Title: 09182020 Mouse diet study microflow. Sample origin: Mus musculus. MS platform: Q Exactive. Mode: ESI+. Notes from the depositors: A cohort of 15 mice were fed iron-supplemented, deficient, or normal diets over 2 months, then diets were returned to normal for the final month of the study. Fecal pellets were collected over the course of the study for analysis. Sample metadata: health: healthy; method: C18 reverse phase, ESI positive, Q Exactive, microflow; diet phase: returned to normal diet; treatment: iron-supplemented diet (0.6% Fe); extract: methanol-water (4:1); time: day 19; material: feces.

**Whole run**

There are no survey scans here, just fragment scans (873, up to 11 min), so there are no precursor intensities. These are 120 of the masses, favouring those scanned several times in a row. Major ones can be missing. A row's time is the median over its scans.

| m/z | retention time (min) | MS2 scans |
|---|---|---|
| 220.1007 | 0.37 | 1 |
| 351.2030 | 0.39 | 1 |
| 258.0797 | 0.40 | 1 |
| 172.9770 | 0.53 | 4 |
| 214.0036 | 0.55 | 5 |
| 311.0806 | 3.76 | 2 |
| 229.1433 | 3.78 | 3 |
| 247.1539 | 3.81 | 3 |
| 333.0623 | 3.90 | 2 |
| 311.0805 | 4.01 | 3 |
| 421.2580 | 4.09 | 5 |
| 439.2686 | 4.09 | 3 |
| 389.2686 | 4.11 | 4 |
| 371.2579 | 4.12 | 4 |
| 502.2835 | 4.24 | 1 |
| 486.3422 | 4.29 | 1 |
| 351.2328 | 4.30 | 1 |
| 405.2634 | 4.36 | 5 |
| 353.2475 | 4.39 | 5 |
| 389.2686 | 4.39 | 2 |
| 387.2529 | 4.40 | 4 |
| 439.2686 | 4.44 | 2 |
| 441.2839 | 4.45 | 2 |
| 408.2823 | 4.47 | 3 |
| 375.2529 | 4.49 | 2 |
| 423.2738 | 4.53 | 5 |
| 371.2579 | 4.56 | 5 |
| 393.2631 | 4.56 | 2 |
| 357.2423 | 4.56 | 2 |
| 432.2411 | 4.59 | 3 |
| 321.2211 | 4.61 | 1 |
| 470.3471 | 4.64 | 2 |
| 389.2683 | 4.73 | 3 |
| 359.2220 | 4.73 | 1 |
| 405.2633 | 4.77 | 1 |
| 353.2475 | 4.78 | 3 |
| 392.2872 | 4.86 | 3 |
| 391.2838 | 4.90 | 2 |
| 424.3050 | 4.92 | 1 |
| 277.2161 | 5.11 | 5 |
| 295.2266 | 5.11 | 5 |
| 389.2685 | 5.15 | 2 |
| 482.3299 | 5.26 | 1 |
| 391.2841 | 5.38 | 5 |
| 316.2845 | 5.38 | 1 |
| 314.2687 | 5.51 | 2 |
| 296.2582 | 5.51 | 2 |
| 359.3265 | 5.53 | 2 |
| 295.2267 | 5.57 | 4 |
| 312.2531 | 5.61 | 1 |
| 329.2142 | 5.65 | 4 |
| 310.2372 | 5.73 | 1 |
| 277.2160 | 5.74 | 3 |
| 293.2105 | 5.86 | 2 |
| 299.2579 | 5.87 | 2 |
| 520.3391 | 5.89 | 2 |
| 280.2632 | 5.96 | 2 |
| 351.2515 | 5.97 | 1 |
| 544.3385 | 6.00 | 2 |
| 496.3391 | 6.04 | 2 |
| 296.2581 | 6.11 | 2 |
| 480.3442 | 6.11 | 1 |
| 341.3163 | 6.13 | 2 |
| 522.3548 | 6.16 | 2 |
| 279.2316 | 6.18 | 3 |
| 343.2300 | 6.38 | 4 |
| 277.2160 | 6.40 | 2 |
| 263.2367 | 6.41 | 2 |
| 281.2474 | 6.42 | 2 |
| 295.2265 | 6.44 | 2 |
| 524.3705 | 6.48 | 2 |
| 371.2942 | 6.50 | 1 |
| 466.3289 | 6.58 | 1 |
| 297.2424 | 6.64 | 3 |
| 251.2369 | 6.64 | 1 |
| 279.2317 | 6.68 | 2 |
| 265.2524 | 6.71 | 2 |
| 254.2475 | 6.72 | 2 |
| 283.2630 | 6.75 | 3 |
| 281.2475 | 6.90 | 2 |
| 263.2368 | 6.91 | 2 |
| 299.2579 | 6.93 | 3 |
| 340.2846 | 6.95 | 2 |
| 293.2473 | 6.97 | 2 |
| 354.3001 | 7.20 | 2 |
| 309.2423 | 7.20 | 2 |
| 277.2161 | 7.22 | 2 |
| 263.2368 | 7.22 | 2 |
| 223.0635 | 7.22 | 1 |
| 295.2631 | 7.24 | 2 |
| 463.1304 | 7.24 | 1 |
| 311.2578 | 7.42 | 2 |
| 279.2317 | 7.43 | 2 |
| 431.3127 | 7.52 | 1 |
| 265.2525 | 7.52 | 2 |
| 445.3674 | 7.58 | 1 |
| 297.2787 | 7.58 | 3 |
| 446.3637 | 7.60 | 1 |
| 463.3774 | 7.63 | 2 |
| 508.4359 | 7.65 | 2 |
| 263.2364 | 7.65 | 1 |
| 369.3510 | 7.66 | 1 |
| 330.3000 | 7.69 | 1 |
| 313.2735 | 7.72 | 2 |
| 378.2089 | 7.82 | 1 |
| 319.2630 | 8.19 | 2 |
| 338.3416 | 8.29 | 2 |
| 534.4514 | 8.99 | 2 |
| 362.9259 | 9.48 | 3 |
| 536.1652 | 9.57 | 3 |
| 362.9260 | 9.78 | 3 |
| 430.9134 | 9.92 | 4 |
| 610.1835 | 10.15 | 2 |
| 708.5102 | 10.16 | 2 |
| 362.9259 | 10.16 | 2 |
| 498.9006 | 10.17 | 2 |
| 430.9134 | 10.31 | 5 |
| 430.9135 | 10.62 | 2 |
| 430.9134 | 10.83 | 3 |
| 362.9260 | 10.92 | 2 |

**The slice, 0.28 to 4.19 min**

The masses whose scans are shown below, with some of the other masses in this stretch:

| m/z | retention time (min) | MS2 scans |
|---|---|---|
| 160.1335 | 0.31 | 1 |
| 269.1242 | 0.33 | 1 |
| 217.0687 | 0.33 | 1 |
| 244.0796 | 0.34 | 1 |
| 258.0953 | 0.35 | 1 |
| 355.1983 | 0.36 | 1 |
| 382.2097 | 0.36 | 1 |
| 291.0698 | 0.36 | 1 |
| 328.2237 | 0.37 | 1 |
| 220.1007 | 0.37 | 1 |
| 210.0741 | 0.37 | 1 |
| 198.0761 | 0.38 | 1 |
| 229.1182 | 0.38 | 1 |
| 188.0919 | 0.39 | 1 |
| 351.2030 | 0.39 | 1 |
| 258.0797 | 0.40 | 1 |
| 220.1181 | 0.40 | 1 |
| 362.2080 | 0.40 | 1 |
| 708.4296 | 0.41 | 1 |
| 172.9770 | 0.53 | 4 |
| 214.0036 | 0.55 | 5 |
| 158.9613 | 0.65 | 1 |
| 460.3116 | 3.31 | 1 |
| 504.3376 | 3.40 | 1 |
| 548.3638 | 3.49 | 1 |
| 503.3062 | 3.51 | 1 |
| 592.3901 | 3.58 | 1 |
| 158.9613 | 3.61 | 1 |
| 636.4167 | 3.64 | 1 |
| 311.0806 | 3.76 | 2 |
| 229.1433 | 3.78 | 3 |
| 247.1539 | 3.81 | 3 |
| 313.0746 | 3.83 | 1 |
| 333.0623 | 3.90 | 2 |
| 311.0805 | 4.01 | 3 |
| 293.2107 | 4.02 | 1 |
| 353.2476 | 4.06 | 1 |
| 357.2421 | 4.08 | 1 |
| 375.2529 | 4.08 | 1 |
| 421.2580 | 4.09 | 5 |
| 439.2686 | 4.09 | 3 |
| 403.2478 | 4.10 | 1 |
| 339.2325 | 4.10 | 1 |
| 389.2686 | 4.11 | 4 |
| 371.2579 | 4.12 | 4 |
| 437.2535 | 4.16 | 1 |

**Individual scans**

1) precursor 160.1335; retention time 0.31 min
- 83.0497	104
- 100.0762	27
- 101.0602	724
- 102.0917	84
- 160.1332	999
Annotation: Ion formula C8H18NO2+; adduct and structure open.
Candidates for C8H18NO2 [M]+, with the chance of each:
(2-hydroxy-4-oxopentyl)-trimethylazanium, CC(=O)CC(O)C[N+](C)(C)C (0.46)
other (0.54)
Peak assignments:
m/z 160.1332 C8H18NO2+ precursor
m/z 102.0917 C5H12NO+ (C3H6O lost)
m/z 101.0602 C5H9O2+ (C3H9N lost)
m/z 83.0497 C5H7O+

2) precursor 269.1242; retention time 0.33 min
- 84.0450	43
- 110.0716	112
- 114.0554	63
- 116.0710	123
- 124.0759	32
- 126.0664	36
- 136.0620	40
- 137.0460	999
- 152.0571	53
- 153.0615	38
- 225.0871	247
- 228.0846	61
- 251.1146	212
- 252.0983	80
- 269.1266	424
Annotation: Ion formula C11H17N4O4+; adduct and structure open.
Peak assignments:
m/z 269.1266 C11H17N4O4+ precursor
m/z 252.0983 C11H14N3O4+ (NH3 lost)
m/z 251.1146 C11H15N4O3+ (H2O lost)
m/z 225.0871 C10H13N2O4+ (CH4N2 lost)
m/z 137.0460 C5H5N4O+
m/z 116.0710 C5H10NO2+
m/z 114.0554 C5H8NO2+
m/z 110.0716 C5H8N3+
m/z 84.0450 C4H6NO+

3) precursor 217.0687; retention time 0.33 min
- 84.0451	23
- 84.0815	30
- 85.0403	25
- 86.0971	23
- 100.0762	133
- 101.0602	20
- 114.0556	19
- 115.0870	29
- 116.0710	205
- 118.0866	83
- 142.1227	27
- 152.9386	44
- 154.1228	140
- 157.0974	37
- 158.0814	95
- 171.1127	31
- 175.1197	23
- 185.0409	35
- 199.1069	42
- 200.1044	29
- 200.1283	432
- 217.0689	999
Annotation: Best ion formula, uncertain: C7H14NaO6+. The call may need more than this one scan.

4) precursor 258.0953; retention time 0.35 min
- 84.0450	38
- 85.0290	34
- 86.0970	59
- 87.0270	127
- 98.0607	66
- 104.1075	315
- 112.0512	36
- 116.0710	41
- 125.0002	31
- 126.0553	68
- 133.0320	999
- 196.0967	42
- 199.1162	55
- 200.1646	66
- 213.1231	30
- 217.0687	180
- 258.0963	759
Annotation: Small ions: 104.1075 C5H14NO+, 98.0607 C5H8NO+, 86.0970 C5H12N+. Often a marker: 104.1075 (choline); isomers are possible.

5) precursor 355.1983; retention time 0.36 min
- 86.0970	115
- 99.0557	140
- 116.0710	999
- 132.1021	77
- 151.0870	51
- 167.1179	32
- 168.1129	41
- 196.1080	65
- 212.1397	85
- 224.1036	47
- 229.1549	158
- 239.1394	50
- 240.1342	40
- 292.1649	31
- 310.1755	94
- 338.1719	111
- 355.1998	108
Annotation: Best ion formula, uncertain: C16H27N4O5+.
Peak assignments:
m/z 355.1998 C16H27N4O5+ precursor
m/z 338.1719 C16H24N3O5+ (NH3 lost)
m/z 240.1342 C11H18N3O3+
m/z 239.1394 C12H19N2O3+
m/z 229.1549 C11H21N2O3+
m/z 224.1036 C10H14N3O3+
m/z 212.1397 C10H18N3O2+
m/z 196.1080 C9H14N3O2+
m/z 168.1129 C8H14N3O+
m/z 151.0870 C8H11N2O+
m/z 132.1021 C6H14NO2+
m/z 116.0710 C5H10NO2+
m/z 99.0557 C4H7N2O+
m/z 86.0970 C5H12N+

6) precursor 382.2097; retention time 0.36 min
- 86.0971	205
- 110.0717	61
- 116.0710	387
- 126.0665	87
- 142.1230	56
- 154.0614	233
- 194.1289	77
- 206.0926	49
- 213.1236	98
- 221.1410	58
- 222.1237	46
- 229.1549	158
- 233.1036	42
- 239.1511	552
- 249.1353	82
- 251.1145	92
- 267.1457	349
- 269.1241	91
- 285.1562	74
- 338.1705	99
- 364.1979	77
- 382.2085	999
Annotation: Small ions: 154.0614 C6H8N3O2+, 142.1230 C8H16NO+, 126.0665 C5H8N3O+, 116.0710 C5H10NO2+, 110.0717 C5H8N3+, 86.0971 C5H12N+. Often a marker: 86.0971 (leucine or isoleucine immonium); isomers are possible.

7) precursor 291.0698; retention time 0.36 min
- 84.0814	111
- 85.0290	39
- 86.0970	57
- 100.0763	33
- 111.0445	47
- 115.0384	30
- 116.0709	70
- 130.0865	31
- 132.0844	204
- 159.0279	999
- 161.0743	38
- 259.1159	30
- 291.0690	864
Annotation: Likely formula C10H12N4O5 ([M+Na]+, ion C10H12N4NaO5+).
Candidates for C10H12N4O5 [M+Na]+, with the chance of each:
Inosine, O=c1nc[nH]c2c1ncn2C1OC(CO)C(O)C1O (0.38)
other (0.62)
Peak assignments:
m/z 291.0690 C10H12N4NaO5+ precursor
m/z 159.0279 C5H4N4NaO+
m/z 116.0709 C5H10NO2+
m/z 111.0445 C6H7O2+
m/z 84.0814 C5H10N+

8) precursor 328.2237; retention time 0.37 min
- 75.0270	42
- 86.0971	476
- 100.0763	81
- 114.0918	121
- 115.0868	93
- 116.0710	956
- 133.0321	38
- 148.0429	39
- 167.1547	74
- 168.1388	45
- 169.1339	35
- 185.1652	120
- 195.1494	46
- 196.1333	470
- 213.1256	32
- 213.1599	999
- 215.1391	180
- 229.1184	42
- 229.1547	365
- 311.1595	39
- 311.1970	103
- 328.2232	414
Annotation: Likely formula C16H29N3O4 ([M+H]+, ion C16H30N3O4+). Likely class: Carboxylic acids and derivatives.
Candidates for C16H29N3O4 [M+H]+, with the chance of each:
Val-Leu-Pro, CC(C)CC(NC(=O)C(N)C(C)C)C(=O)N1CCCC1C(=O)O (0.15)
Val-Ile-Pro, CCC(C)C(NC(=O)C(N)C(C)C)C(=O)N1CCCC1C(=O)O (0.10)
Ile-Val-Pro, CCC(C)C(N)C(=O)NC(C(=O)N1CCCC1C(=O)O)C(C)C (0.05)
Leu-Val-Pro, CC(C)CC(N)C(=O)NC(C(=O)N1CCCC1C(=O)O)C(C)C (0.05)
other (0.65)
Peak assignments:
m/z 328.2232 C16H30N3O4+ precursor
m/z 311.1970 C16H27N2O4+ (NH3 lost)
m/z 229.1547 C11H21N2O3+ (C5H9NO lost)
m/z 229.1184 C10H17N2O4+ (C6H13N lost)
m/z 215.1391 C10H19N2O3+
m/z 213.1599 C11H21N2O2+
m/z 196.1333 C11H18NO2+
m/z 195.1494 C11H19N2O+
m/z 185.1652 C10H21N2O+
m/z 168.1388 C10H18NO+
m/z 167.1547 C10H19N2+
m/z 116.0710 C5H10NO2+
m/z 115.0868 C5H11N2O+
m/z 114.0918 C6H12NO+
m/z 100.0763 C5H10NO+
m/z 86.0971 C5H12N+

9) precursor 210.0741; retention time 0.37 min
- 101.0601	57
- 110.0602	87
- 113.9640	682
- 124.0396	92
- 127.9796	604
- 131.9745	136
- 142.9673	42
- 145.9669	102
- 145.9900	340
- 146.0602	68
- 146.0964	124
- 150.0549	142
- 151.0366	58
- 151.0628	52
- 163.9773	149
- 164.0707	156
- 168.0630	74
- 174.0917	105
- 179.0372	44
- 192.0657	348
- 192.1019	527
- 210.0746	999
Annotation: Ion formula C8H13NNaO4+; adduct and structure open. Another ion of the same compound would help confirm this.

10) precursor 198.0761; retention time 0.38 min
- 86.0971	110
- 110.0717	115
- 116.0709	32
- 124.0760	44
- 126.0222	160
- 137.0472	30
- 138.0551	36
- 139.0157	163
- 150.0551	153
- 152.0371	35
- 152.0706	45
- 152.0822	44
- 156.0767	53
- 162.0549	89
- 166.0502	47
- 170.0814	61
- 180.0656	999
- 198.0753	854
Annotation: Likely formula C9H11NO4 ([M+H]+, ion C9H12NO4+).
Candidates for C9H11NO4 [M+H]+, with the chance of each:
3-hydroxy-2-(4-hydroxyanilino)propanoic acid, O=C(O)C(CO)Nc1ccc(O)cc1 (0.22)
O=C(O)c1ccc(O)c(NCCO)c1 (in silico) (0.11)
other (0.67)
Peak assignments:
m/z 198.0753 C9H12NO4+ precursor
m/z 180.0656 C9H10NO3+ (H2O lost)
m/z 170.0814 C8H12NO3+ (CO lost)
m/z 166.0502 C8H8NO3+ (CH4O lost)
m/z 162.0549 C9H8NO2+ (2 H2O lost)
m/z 152.0706 C8H10NO2+ (CH2O2 lost)
m/z 150.0551 C8H8NO2+ (CH4O2 lost)
m/z 124.0760 C7H10NO+ (C2H2O3 lost)

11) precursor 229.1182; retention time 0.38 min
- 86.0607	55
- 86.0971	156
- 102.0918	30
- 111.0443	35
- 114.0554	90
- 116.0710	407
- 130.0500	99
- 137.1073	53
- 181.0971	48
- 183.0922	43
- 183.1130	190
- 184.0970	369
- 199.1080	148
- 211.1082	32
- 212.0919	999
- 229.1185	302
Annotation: Likely formula C10H16N2O4 ([M+H]+, ion C10H17N2O4+).
Candidates for C10H16N2O4 [M+H]+, with the chance of each:
NC(=O)CCCC(=O)N1CCCC1C(=O)O (in silico) (0.22)
CC(CC(N)=O)C(=O)N1CCCC1C(=O)O (0.05)
other (0.73)
Peak assignments:
m/z 229.1185 C10H17N2O4+ precursor
m/z 212.0919 C10H14NO4+ (NH3 lost)
m/z 199.1080 C9H15N2O3+ (CH2O lost)
m/z 184.0970 C9H14NO3+ (CH3NO lost)
m/z 183.1130 C9H15N2O2+ (CH2O2 lost)
m/z 181.0971 C9H13N2O2+ (CH4O2 lost)
m/z 137.1073 C8H13N2+ (C2H4O4 lost)
m/z 130.0500 C5H8NO3+ (C5H9NO lost)
m/z 116.0710 C5H10NO2+
m/z 114.0554 C5H8NO2+
m/z 86.0971 C5H12N+
m/z 86.0607 C4H8NO+

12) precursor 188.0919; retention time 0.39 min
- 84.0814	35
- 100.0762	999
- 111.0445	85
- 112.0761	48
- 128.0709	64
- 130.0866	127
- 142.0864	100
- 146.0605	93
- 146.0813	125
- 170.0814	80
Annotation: Ion formula C8H14NO4+; adduct and structure open.
Peak assignments:
m/z 170.0814 C8H12NO3+ (H2O lost)
m/z 146.0813 C6H12NO3+ (C2H2O lost)
m/z 142.0864 C7H12NO2+ (CH2O2 lost)
m/z 130.0866 C6H12NO2+ (C2H2O2 lost)
m/z 128.0709 C6H10NO2+ (C2H4O2 lost)
m/z 112.0761 C6H10NO+ (C2H4O3 lost)
m/z 111.0445 C6H7O2+ (C2H7NO2 lost)
m/z 100.0762 C5H10NO+ (C3H4O3 lost)

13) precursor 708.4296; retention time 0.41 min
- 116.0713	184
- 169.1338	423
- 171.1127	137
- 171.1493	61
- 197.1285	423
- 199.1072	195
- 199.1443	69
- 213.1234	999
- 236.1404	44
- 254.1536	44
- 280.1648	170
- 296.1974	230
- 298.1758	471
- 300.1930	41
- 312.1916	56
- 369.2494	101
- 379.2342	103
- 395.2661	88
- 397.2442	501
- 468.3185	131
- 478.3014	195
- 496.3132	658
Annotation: Likely CC(C)C(NC(=O)C(NC(=O)C1CCCN1C(=O)C(N)C(C)O)C(C)C)C(=O)NC(C(=O)N1CCCC1C(=O)N1CCCC1C(=O)O)C(C)C or a close isomer (C34H57N7O9, [M+H]+).
Peak assignments:
m/z 496.3132 C24H42N5O6+
m/z 478.3014 C23H44NO9+
m/z 312.1916 C15H26N3O4+
m/z 298.1758 C12H22N6O3+•
m/z 296.1974 C15H26N3O3+
m/z 280.1648 C12H20N6O2+•
m/z 236.1404 C12H18N3O2+
m/z 213.1234 C10H17N2O3+
m/z 199.1443 C10H19N2O2+
m/z 199.1072 C7H13N5O2+•
m/z 197.1285 C10H17N2O2+
m/z 171.1493 C9H19N2O+
m/z 171.1127 C8H15N2O2+
m/z 169.1338 C9H17N2O+
m/z 116.0713 C5H10NO2+

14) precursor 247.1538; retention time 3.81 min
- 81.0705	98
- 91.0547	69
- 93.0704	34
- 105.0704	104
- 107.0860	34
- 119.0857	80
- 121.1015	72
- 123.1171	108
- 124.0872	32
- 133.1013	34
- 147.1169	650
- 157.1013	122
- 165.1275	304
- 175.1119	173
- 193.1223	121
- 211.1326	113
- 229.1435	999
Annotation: Likely formula C12H22O5 ([M+H]+, ion C12H23O5+).
Candidates for C12H22O5 [M+H]+, with the chance of each:
3-hydroxydodecanedioic acid, O=C(O)CCCCCCCCC(O)CC(=O)O (0.43)
6-hydroxydodecanedioic acid, O=C(O)CCCCCC(O)CCCCC(=O)O (0.08)
5-hydroxydodecanedioic acid, O=C(O)CCCCCCC(O)CCCC(=O)O (0.05)
other (0.44)
Peak assignments:
m/z 229.1435 C12H21O4+ (H2O lost)
m/z 211.1326 C12H19O3+ (2 H2O lost)
m/z 193.1223 C12H17O2+ (3 H2O lost)
m/z 175.1119 C12H15O+
m/z 165.1275 C11H17O+
m/z 157.1013 C12H13+
m/z 147.1169 C11H15+
m/z 123.1171 C9H15+
m/z 119.0857 C9H11+
m/z 105.0704 C8H9+
m/z 91.0547 C7H7+
m/z 81.0705 C6H9+

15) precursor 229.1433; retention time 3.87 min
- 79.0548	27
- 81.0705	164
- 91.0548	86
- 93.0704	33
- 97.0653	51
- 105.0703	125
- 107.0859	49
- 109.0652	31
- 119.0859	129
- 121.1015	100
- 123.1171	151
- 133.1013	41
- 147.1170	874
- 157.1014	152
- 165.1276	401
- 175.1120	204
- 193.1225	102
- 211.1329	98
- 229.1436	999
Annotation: Appears at about the same time as scan 14, and the two masses fit one molecule, C12H22O5, as [M+H]+ there and [M+H-H2O]+ here. Without that clue: Level 3: C12H20O4 | [M+H]+ | FA 12:2;O2 or isomer.
Peak assignments:
m/z 229.1436 C12H21O4+ precursor
m/z 193.1225 C12H17O2+ (2 H2O lost)
m/z 175.1120 C12H15O+ (3 H2O lost)
m/z 165.1276 C11H17O+ (CH2O2 + H2O lost)
m/z 157.1014 C12H13+
m/z 147.1170 C11H15+
m/z 133.1013 C10H13+
m/z 123.1171 C9H15+
m/z 119.0859 C9H11+
m/z 109.0652 C7H9O+
m/z 107.0859 C8H11+
m/z 105.0703 C8H9+
m/z 97.0653 C6H9O+
m/z 93.0704 C7H9+
m/z 91.0548 C7H7+
m/z 81.0705 C6H9+
m/z 79.0548 C6H7+

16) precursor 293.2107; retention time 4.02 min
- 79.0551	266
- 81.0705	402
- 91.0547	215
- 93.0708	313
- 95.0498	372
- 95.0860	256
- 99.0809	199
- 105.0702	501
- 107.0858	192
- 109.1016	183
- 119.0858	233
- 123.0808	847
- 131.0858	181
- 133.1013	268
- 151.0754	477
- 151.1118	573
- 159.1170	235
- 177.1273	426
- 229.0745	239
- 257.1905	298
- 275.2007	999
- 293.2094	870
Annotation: Formula C18H28O3, ion [M+H]+. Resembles 8-[3-oxo-2-[(E)-pent-2-enyl]cyclopenten-1-yl]octanoic acid (CCC=CCC1=C(CCCCCCCC(=O)O)CCC1=O) but not peak for peak; possibly an isomer.
Peak assignments:
m/z 293.2094 C18H29O3+ precursor
m/z 275.2007 C18H27O2+ (H2O lost)
m/z 257.1905 C18H25O+ (2 H2O lost)
m/z 177.1273 C12H17O+
m/z 159.1170 C12H15+
m/z 133.1013 C10H13+
m/z 131.0858 C10H11+
m/z 123.0808 C8H11O+
m/z 119.0858 C9H11+
m/z 109.1016 C8H13+
m/z 107.0858 C8H11+
m/z 105.0702 C8H9+
m/z 95.0860 C7H11+
m/z 95.0498 C6H7O+
m/z 93.0708 C7H9+
m/z 91.0547 C7H7+
m/z 81.0705 C6H9+
m/z 79.0551 C6H7+

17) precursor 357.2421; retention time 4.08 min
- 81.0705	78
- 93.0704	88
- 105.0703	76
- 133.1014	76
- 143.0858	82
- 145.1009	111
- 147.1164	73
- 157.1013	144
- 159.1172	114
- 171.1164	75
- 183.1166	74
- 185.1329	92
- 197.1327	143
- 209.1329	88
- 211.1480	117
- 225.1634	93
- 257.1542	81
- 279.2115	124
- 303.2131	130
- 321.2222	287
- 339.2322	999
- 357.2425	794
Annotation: Ion formula C23H33O3+; adduct and structure open.
Peak assignments:
m/z 357.2425 C23H33O3+ precursor
m/z 339.2322 C23H31O2+ (H2O lost)
m/z 321.2222 C23H29O+ (2 H2O lost)
m/z 279.2115 C21H27+ (C2H6O3 lost)
m/z 257.1542 C17H21O2+
m/z 225.1634 C17H21+
m/z 211.1480 C16H19+
m/z 209.1329 C16H17+
m/z 197.1327 C15H17+
m/z 185.1329 C14H17+
m/z 183.1166 C14H15+
m/z 171.1164 C13H15+
m/z 159.1172 C12H15+
m/z 157.1013 C12H13+
m/z 147.1164 C11H15+
m/z 145.1009 C11H13+
m/z 143.0858 C11H11+
m/z 133.1014 C10H13+
m/z 105.0703 C8H9+
m/z 93.0704 C7H9+
m/z 81.0705 C6H9+

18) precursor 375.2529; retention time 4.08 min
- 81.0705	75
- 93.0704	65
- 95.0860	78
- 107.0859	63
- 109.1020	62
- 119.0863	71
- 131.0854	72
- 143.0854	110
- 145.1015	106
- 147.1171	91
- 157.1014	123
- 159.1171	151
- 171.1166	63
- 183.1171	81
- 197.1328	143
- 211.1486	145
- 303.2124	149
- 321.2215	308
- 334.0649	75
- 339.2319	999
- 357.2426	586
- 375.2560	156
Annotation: [M+H]+ of C23H34O4. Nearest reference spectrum Digitoxigenin, C1(C2=CC(=O)OC2)CCC2(O)C3CCC4CC(O)CCC4(C)C3CCC12C; the fit is partial, so an isomer is as likely.
Peak assignments:
m/z 375.2560 C23H35O4+ precursor
m/z 357.2426 C23H33O3+ (H2O lost)
m/z 339.2319 C23H31O2+ (2 H2O lost)
m/z 321.2215 C23H29O+ (3 H2O lost)
m/z 197.1328 C15H17+
m/z 183.1171 C14H15+
m/z 171.1166 C13H15+
m/z 159.1171 C12H15+
m/z 157.1014 C12H13+
m/z 147.1171 C11H15+
m/z 145.1015 C11H13+
m/z 143.0854 C11H11+
m/z 131.0854 C10H11+
m/z 119.0863 C9H11+
m/z 109.1020 C8H13+
m/z 107.0859 C8H11+
m/z 95.0860 C7H11+
m/z 93.0704 C7H9+
m/z 81.0705 C6H9+

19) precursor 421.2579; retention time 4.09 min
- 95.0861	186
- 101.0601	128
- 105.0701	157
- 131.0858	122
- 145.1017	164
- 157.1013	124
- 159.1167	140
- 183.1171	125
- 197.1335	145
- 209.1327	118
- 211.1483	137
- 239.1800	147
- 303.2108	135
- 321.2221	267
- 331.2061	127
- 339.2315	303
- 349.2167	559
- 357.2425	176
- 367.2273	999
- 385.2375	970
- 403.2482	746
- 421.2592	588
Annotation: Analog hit: 3a-7,12-diketo-cholanic-acid | CC(CCC(=O)O)C1CCC2C3C(=O)CC4CC(O)CCC4(C)C3CC(=O)C12C | [M+H]+ | delta +15.9949 | +O. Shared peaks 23, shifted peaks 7. So [M+H]+ of C24H36O6. Treat the relationship as a lead only.
Peak assignments:
m/z 421.2592 C24H37O6+ precursor
m/z 403.2482 C24H35O5+ (H2O lost)
m/z 385.2375 C24H33O4+ (2 H2O lost)
m/z 367.2273 C24H31O3+ (3 H2O lost)
m/z 357.2425 C23H33O3+ (CH2O2 + H2O lost)
m/z 349.2167 C24H29O2+
m/z 339.2315 C23H31O2+
m/z 321.2221 C23H29O+
m/z 211.1483 C16H19+
m/z 209.1327 C16H17+
m/z 197.1335 C15H17+
m/z 183.1171 C14H15+
m/z 159.1167 C12H15+
m/z 157.1013 C12H13+
m/z 145.1017 C11H13+
m/z 131.0858 C10H11+
m/z 105.0701 C8H9+
m/z 95.0861 C7H11+

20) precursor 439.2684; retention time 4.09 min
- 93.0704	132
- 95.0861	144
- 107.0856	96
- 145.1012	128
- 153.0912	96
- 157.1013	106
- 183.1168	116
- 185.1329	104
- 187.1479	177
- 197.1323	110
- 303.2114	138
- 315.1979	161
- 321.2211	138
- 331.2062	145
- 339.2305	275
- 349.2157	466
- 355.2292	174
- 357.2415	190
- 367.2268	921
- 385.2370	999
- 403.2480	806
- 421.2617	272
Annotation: Likely formula C24H38O7 ([M+H]+, ion C24H39O7+).
Peak assignments:
m/z 403.2480 C24H35O5+ (2 H2O lost)
m/z 385.2370 C24H33O4+ (3 H2O lost)
m/z 367.2268 C24H31O3+
m/z 321.2211 C23H29O+
m/z 303.2114 C23H27+
m/z 197.1323 C15H17+
m/z 187.1479 C14H19+
m/z 185.1329 C14H17+
m/z 183.1168 C14H15+
m/z 157.1013 C12H13+
m/z 153.0912 C9H13O2+
m/z 145.1012 C11H13+
m/z 107.0856 C8H11+
m/z 95.0861 C7H11+
m/z 93.0704 C7H9+

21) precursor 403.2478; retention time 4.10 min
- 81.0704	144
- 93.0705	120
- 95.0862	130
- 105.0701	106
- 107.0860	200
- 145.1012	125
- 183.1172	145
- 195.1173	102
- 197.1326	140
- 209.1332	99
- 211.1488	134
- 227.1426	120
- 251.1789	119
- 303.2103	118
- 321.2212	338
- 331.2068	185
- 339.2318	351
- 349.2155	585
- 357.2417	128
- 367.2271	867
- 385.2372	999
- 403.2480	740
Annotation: Elutes with scan 19, and the two masses fit one molecule, C24H36O6, as [M+H]+ there and [M+H-H2O]+ here. The ion is then C24H35O5+.
Peak assignments:
m/z 403.2480 C24H35O5+ precursor
m/z 385.2372 C24H33O4+ (H2O lost)
m/z 367.2271 C24H31O3+ (2 H2O lost)
m/z 339.2318 C23H31O2+ (CH2O2 + H2O lost)
m/z 331.2068 C24H27O+
m/z 321.2212 C23H29O+
m/z 211.1488 C16H19+
m/z 209.1332 C16H17+
m/z 197.1326 C15H17+
m/z 195.1173 C15H15+
m/z 183.1172 C14H15+
m/z 145.1012 C11H13+
m/z 107.0860 C8H11+
m/z 105.0701 C8H9+
m/z 95.0862 C7H11+
m/z 93.0705 C7H9+
m/z 81.0704 C6H9+

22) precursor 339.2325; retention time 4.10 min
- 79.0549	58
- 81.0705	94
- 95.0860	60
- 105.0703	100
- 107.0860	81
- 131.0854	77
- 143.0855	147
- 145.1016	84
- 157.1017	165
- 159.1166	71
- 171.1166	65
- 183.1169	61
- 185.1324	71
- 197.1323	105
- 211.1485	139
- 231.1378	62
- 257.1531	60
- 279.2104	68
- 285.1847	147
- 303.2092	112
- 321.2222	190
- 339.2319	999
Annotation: Comes out with scan 18, and the two masses fit one molecule, C23H34O4, as [M+H]+ there and [M+H-2H2O]+ here. That would make the ion C23H31O2+.
Peak assignments:
m/z 339.2319 C23H31O2+ precursor
m/z 321.2222 C23H29O+ (H2O lost)
m/z 285.1847 C19H25O2+ (C4H6 lost)
m/z 279.2104 C21H27+ (C2H4O2 lost)
m/z 231.1378 C15H19O2+
m/z 211.1485 C16H19+
m/z 197.1323 C15H17+
m/z 185.1324 C14H17+
m/z 183.1169 C14H15+
m/z 171.1166 C13H15+
m/z 159.1166 C12H15+
m/z 157.1017 C12H13+
m/z 145.1016 C11H13+
m/z 143.0855 C11H11+
m/z 131.0854 C10H11+
m/z 107.0860 C8H11+
m/z 105.0703 C8H9+
m/z 95.0860 C7H11+
m/z 81.0705 C6H9+
m/z 79.0549 C6H7+

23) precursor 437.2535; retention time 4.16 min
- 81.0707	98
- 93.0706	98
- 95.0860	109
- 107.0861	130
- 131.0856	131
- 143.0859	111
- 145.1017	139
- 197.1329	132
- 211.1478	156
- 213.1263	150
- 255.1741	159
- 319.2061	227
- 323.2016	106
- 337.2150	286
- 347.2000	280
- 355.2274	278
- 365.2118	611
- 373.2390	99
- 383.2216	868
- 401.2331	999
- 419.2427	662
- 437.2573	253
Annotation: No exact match. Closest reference: 3a-7,12-diketo-cholanic-acid, CC(CCC(=O)O)C1CCC2C3C(=O)CC4CC(O)CCC4(C)C3CC(=O)C12C ([M+H]+ 405.2636), shifted by +31.9898 (+O2). (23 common, 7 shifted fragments) Likely C24H36O7, observed as [M+H]+. The scaffold is a hypothesis.
Peak assignments:
m/z 437.2573 C24H37O7+ precursor
m/z 419.2427 C24H35O6+ (H2O lost)
m/z 401.2331 C24H33O5+ (2 H2O lost)
m/z 383.2216 C24H31O4+ (3 H2O lost)
m/z 373.2390 C23H33O4+ (CH2O2 + H2O lost)
m/z 365.2118 C24H29O3+
m/z 355.2274 C23H31O3+
m/z 211.1478 C16H19+
m/z 197.1329 C15H17+
m/z 145.1017 C11H13+
m/z 143.0859 C11H11+
m/z 131.0856 C10H11+
m/z 107.0861 C8H11+
m/z 95.0860 C7H11+
m/z 93.0706 C7H9+

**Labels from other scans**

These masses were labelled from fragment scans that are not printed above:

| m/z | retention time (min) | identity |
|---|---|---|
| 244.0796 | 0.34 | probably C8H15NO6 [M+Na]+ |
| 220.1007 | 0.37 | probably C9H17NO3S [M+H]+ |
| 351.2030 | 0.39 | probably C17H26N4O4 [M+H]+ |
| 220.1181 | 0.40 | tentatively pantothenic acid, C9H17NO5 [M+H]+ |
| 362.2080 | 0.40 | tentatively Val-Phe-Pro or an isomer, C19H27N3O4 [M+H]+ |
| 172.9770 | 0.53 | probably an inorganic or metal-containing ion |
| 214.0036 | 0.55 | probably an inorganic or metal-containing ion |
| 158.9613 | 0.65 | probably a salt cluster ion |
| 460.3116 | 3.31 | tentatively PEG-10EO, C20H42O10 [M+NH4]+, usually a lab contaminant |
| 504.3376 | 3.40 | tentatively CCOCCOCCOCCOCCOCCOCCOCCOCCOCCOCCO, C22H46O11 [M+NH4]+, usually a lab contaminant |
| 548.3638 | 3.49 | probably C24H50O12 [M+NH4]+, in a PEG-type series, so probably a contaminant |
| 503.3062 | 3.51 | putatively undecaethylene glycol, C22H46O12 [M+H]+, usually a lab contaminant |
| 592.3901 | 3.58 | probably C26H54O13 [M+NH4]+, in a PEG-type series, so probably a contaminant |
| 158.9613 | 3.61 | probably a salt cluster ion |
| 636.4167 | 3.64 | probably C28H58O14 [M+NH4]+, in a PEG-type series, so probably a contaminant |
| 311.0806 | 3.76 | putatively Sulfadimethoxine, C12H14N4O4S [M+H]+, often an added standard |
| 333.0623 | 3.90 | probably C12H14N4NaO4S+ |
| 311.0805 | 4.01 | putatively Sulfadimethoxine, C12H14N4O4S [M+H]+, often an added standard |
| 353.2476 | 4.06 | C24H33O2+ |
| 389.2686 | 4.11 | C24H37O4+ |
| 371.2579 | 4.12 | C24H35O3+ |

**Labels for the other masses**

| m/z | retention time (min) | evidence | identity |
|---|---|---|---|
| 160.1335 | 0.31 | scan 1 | C8H18NO2+ |
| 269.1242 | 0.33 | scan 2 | C11H17N4O4+ |
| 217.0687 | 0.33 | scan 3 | tentatively C7H14NaO6+ |
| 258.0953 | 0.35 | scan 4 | unknown |
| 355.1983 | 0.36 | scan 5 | tentatively C16H27N4O5+ |
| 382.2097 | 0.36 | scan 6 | unknown |
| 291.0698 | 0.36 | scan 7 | probably C10H12N4O5 [M+Na]+ |
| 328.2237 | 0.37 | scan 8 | probably C16H29N3O4 [M+H]+ |
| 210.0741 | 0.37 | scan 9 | probably C8H13NNaO4+ |
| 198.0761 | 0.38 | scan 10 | probably C9H11NO4 [M+H]+ |
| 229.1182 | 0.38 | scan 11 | probably C10H16N2O4 [M+H]+ |
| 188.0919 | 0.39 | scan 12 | C8H14NO4+ |
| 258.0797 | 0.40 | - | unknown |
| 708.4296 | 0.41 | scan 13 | likely CC(C)C(NC(=O)C(NC(=O)C1CCCN1C(=O)C(N)C(C)O)C(C)C)C(=O)NC(C(=O)N1CCCC1C(=O)N1CCCC1C(=O)O)C(C)C or an isomer, C34H57N7O9 [M+H]+ |
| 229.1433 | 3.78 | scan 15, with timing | tentatively FA 12:2;O2 or an isomer, C12H20O4 [M+H]+, though it may just be [M+H-H2O]+ of the molecule that gives 247.1539 (C12H22O5) |
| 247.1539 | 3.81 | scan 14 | probably C12H22O5 [M+H]+ |
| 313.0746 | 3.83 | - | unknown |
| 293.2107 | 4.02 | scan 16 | tentatively 8-[3-oxo-2-[(E)-pent-2-enyl]cyclopenten-1-yl]octanoic acid or an isomer, C18H28O3 [M+H]+ |
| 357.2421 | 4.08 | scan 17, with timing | probably [M+H-H2O]+ of the molecule that gives 375.2529 (tentatively Digitoxigenin or an isomer) |
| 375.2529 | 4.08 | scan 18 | tentatively Digitoxigenin or an isomer, C23H34O4 [M+H]+ |
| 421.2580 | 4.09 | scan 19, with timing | probably [M+H-H2O]+ of the molecule that gives 439.2686 (C24H38O7) |
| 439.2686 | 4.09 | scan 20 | probably C24H38O7 [M+H]+ |
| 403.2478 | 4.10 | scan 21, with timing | probably [M+H-2H2O]+ of the molecule that gives 439.2686 (C24H38O7) |
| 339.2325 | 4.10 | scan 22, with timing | probably [M+H-2H2O]+ of the molecule that gives 375.2529 (tentatively Digitoxigenin or an isomer) |
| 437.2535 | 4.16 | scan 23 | probably C24H36O7 [M+H]+ |

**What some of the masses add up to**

- At 4.08 min, 3 masses probably come from one molecule, tentatively Digitoxigenin or an isomer (C23H34O4): 375.2529 [M+H]+, 357.2421 [M+H-H2O]+ and 339.2325 [M+H-2H2O]+.
- At 4.09 min, 3 masses probably come from one molecule, C24H38O7: 439.2686 [M+H]+, 421.2580 [M+H-H2O]+ and 403.2478 [M+H-2H2O]+.